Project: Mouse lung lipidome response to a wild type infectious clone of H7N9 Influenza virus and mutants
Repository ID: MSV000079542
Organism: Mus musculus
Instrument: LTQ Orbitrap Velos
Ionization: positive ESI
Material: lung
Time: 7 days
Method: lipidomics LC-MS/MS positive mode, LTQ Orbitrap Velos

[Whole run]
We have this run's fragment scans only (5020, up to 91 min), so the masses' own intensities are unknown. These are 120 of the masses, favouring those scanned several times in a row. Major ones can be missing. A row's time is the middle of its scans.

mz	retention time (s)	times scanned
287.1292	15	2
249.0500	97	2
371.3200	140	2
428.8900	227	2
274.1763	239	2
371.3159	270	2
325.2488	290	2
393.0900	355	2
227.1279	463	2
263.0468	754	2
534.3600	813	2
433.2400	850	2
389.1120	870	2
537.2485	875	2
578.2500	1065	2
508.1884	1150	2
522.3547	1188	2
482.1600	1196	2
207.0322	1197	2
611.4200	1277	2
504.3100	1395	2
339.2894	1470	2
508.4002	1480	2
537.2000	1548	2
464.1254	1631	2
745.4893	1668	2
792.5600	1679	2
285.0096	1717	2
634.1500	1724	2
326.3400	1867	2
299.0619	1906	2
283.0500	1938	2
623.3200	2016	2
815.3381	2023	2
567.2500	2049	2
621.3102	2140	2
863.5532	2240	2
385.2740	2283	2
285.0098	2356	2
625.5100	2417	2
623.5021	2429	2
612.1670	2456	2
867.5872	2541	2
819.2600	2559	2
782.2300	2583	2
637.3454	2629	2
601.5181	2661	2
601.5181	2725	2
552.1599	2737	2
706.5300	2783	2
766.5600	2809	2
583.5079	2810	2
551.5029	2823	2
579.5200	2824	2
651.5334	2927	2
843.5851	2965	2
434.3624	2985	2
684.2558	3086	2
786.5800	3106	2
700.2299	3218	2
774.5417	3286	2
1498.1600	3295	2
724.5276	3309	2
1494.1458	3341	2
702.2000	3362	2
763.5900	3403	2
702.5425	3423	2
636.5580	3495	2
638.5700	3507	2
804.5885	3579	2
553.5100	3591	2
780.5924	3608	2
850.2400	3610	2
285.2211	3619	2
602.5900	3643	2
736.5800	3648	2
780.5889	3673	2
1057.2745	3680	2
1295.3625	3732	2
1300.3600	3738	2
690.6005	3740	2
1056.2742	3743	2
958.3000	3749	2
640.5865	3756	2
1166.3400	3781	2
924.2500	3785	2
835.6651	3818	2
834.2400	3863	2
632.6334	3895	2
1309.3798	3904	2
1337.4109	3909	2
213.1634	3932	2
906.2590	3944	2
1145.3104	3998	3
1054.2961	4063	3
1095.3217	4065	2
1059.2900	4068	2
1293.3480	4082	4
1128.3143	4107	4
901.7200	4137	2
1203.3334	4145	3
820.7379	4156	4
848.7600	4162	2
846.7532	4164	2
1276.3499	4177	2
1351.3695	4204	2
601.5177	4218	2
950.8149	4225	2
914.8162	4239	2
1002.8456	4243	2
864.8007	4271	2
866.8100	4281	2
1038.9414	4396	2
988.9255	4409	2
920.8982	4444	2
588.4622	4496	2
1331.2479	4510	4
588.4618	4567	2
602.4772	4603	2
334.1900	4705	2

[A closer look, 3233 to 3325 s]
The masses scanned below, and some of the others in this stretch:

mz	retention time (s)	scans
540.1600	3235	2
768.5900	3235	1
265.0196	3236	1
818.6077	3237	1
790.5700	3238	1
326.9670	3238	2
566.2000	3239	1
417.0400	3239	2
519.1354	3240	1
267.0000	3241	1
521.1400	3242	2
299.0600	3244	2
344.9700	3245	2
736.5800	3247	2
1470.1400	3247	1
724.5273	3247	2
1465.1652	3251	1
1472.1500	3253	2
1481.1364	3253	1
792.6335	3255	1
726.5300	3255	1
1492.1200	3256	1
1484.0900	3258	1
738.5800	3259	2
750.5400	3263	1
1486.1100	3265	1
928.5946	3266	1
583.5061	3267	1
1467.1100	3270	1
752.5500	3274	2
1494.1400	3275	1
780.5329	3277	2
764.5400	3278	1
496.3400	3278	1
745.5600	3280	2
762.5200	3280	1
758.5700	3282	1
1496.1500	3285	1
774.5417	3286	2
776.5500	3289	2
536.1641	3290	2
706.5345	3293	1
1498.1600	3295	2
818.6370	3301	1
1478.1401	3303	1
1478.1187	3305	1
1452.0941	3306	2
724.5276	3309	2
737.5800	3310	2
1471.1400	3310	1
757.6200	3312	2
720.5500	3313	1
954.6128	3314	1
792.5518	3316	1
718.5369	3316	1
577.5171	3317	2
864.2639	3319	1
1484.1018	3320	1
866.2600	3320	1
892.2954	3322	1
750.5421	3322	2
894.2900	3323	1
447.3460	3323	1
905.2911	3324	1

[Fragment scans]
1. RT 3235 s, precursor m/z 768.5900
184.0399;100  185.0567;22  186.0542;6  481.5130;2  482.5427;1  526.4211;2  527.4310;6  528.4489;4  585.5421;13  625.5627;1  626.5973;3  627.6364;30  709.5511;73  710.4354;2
Tentatively the lipid PC O-36:4 (C44H82NO7P, [M+H]+).

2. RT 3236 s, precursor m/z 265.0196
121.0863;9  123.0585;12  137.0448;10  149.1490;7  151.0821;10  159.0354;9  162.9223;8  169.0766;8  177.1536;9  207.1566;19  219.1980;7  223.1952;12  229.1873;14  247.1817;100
Unassigned.

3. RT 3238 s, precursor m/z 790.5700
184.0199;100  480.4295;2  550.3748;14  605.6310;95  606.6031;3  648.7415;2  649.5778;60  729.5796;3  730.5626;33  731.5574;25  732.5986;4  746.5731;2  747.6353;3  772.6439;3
Appears at about the same time as scan 1, and the two masses fit one molecule, C44H82NO7P, as [M+H]+ there and [M+Na]+ here. So this ion is probably C44H82NNaO7P+.

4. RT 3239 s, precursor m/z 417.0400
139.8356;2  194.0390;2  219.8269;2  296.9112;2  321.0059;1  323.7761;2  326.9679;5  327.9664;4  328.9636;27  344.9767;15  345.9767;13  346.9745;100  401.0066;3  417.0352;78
Likely inorganic or metal-containing ion.

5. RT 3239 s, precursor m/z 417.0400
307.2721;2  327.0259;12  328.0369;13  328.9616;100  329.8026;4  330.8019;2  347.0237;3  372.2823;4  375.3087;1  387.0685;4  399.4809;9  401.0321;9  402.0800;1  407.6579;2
Likely inorganic or metal-containing ion. This scan alone may not settle the call.

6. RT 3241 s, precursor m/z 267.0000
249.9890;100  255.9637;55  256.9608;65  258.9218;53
Likely inorganic or metal-containing ion.

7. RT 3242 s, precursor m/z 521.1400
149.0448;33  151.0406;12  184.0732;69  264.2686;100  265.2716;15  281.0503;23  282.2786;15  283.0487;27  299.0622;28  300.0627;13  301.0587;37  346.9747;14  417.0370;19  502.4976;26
Unknown.

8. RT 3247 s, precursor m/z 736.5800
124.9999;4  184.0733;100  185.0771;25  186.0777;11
Tentatively the lipid PC O-32:0;O (C40H82NO8P, [M+H]+).

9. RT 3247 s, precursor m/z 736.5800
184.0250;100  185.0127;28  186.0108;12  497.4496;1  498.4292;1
Tentatively the lipid PC O-32:0;O (C40H82NO8P, [M+H]+). This scan alone may not settle the call.

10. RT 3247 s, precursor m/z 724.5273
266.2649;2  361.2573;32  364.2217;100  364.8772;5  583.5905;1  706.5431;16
The ion is C41H75NO7P+. This scan alone may not settle the call.

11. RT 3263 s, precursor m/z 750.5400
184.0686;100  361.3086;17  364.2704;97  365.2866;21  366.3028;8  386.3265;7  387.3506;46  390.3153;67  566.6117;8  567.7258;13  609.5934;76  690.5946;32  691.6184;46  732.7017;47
Tentative composition C43H77NO7P+. This scan alone may not settle the call. Some main peaks are unassigned, so the spectrum may be mixed.

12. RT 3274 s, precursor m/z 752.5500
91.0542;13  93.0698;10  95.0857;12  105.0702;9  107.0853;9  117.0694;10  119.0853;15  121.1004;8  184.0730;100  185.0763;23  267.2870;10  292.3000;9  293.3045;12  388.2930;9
Small ions: 119.0853 C9H11+, 117.0694 C9H9+, 95.0857 C7H11+, 93.0698 C7H9+, 91.0542 C7H7+.

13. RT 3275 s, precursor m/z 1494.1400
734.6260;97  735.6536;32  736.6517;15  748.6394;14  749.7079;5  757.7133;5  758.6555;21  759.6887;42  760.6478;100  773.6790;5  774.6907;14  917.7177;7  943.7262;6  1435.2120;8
Tentative composition C80H164N2NaO16P2+. Another ion of the same compound would help confirm this. Some main peaks are unassigned, so the spectrum may be mixed.

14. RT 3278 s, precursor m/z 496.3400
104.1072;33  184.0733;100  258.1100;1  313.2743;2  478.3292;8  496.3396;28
Level 3: LPC 16:0 | C24H50NO7P | [M+H]+.

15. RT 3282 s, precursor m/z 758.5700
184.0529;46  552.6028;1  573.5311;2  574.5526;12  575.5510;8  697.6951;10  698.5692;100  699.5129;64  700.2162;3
Tentative composition C42H81NO8P+.

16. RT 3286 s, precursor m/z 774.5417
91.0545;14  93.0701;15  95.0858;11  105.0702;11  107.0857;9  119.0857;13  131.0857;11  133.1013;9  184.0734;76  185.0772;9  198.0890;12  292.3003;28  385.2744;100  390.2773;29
The ion is C45H77NO7P+.

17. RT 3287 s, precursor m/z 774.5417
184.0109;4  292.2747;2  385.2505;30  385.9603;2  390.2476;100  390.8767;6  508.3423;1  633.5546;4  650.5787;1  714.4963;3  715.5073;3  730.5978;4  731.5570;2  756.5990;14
The ion is C45H77NO7P+. This scan alone may not settle the call.

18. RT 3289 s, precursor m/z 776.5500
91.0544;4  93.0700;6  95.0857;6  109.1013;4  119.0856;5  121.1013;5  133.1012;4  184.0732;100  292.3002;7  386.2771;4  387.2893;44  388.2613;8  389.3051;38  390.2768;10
Small ions: 119.0856 C9H11+, 95.0857 C7H11+, 93.0700 C7H9+.

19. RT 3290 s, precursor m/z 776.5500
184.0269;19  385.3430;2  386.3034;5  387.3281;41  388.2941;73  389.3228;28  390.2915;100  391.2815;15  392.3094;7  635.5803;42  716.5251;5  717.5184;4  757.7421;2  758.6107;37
The ion is C45H77NO7P+. What was isolated is the M+2 isotope of that ion.

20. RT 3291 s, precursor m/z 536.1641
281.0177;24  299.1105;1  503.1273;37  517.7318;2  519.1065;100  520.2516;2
Likely siloxane background ion. This scan alone may not settle the call.

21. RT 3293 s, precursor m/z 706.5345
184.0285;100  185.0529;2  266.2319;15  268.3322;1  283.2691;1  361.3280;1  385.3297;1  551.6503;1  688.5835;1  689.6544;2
Tentative composition C38H77NO8P+. This scan alone may not settle the call.

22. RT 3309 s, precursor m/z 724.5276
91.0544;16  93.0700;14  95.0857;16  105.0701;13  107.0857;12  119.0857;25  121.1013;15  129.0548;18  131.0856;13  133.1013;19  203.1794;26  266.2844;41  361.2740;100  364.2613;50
The ion is C41H75NO7P+.

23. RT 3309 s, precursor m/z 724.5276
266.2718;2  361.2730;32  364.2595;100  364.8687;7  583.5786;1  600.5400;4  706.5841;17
The ion is C41H75NO7P+. This scan alone may not settle the call.

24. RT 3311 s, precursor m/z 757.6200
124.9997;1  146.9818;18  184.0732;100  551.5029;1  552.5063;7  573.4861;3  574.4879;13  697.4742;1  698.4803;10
Lipid SM 38:2;O2 (C43H85N2O6P, [M+H]+); chains and positions are not fixed.

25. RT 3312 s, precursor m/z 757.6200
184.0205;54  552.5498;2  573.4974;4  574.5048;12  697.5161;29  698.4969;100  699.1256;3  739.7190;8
The ion is C43H86N2O6P+. This scan alone may not settle the call. Some main peaks are unassigned, so the spectrum may be mixed.

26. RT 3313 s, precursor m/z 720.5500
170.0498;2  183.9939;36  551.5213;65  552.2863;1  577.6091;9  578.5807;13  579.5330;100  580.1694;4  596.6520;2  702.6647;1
[M+H]+ of PE 34:0, C39H78NO8P (rule-based lipid annotation).

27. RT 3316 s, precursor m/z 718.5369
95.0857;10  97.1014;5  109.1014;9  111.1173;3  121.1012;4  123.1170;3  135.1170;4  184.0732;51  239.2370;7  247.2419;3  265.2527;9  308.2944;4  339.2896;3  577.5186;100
Fragment formulas: 577.5186 C37H69O4+, 184.0732 C5H15NO4P+, 109.1014 C8H13+, 95.0857 C7H11+. The ion is C39H77NO8P+.

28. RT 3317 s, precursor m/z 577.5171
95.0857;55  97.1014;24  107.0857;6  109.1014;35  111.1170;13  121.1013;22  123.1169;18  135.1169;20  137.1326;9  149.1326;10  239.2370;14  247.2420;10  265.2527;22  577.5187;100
The ion is C37H69O4+.

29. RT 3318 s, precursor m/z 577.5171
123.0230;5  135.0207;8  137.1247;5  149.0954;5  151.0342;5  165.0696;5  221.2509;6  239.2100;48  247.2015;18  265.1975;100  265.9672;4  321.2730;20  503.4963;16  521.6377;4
The ion is C37H69O4+. This scan alone may not settle the call.

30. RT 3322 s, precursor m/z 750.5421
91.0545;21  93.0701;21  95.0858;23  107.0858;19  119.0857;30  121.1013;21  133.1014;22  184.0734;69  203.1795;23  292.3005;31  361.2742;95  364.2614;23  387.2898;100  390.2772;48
Fragments: 390.2772 C20H41NO4P+, 387.2898 C25H39O3+, 361.2742 C23H37O3+, 184.0734 C5H15NO4P+. The ion is C43H77NO7P+.

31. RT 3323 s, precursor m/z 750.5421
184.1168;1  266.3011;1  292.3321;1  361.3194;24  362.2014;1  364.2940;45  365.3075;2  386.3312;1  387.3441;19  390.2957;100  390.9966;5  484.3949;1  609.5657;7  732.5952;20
Tentative composition C43H77NO7P+. This scan alone may not settle the call.

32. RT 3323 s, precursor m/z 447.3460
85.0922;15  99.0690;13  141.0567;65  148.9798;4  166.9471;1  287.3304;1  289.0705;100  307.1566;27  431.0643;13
Tentative composition C28H47O4+. This scan alone may not settle the call. Some main peaks are unassigned, so the spectrum may be mixed.

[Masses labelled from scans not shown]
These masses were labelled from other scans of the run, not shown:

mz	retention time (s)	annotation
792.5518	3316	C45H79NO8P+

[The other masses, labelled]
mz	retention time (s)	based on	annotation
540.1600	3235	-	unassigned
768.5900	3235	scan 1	tentatively PC O-36:4, C44H82NO7P [M+H]+
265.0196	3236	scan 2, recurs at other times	unassigned (perhaps background, or a peak's tail)
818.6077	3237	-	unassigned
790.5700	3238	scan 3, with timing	probably [M+Na]+ of the molecule that gives 768.5900 (tentatively PC O-36:4)
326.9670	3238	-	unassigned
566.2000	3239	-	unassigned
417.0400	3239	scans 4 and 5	probably an inorganic or metal-containing ion
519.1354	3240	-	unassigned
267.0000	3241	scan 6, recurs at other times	probably an inorganic or metal-containing ion (perhaps background, or a peak's tail)
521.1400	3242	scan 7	unassigned
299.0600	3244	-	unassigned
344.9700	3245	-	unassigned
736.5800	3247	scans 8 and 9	tentatively PC O-32:0;O, C40H82NO8P [M+H]+
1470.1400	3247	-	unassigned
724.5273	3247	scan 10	probably C41H75NO7P+
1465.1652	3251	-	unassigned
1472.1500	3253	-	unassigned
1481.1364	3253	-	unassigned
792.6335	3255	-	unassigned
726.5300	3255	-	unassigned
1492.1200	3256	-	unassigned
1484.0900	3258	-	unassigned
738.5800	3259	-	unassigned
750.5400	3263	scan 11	tentatively C43H77NO7P+ (the spectrum may be mixed)
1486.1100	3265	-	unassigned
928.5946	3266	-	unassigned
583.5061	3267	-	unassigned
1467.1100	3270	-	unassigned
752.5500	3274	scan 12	unassigned
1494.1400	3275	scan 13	tentatively C80H164N2NaO16P2+ (the spectrum may be mixed)
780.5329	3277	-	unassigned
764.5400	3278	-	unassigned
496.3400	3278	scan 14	LPC 16:0, C24H50NO7P [M+H]+
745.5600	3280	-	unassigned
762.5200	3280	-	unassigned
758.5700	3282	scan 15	tentatively C42H81NO8P+
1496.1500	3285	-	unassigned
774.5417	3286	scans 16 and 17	C45H77NO7P+
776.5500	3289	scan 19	perhaps an isotope peak of C45H77NO7P+
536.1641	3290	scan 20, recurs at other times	probably a siloxane background ion (perhaps background, or a peak's tail)
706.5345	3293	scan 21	tentatively C38H77NO8P+
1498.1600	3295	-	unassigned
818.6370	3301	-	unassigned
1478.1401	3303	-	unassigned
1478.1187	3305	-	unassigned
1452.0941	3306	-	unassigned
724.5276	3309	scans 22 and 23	C41H75NO7P+
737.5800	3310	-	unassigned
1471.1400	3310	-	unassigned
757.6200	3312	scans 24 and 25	SM 38:2;O2, C43H85N2O6P [M+H]+
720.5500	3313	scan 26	PE 34:0, C39H78NO8P [M+H]+
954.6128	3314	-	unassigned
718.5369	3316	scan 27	C39H77NO8P+
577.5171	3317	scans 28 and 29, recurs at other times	C37H69O4+ (perhaps background, or a peak's tail)
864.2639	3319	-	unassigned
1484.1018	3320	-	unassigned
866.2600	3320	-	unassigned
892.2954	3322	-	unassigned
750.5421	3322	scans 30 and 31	C43H77NO7P+
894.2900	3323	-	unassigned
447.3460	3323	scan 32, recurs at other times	tentatively C28H47O4+ (the spectrum may be mixed) (perhaps background, or a peak's tail)
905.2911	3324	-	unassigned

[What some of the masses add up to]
- At 3235 s, 2 masses probably come from one molecule, tentatively PC O-36:4 (C44H82NO7P): 768.5900 [M+H]+ and 790.5700 [M+Na]+.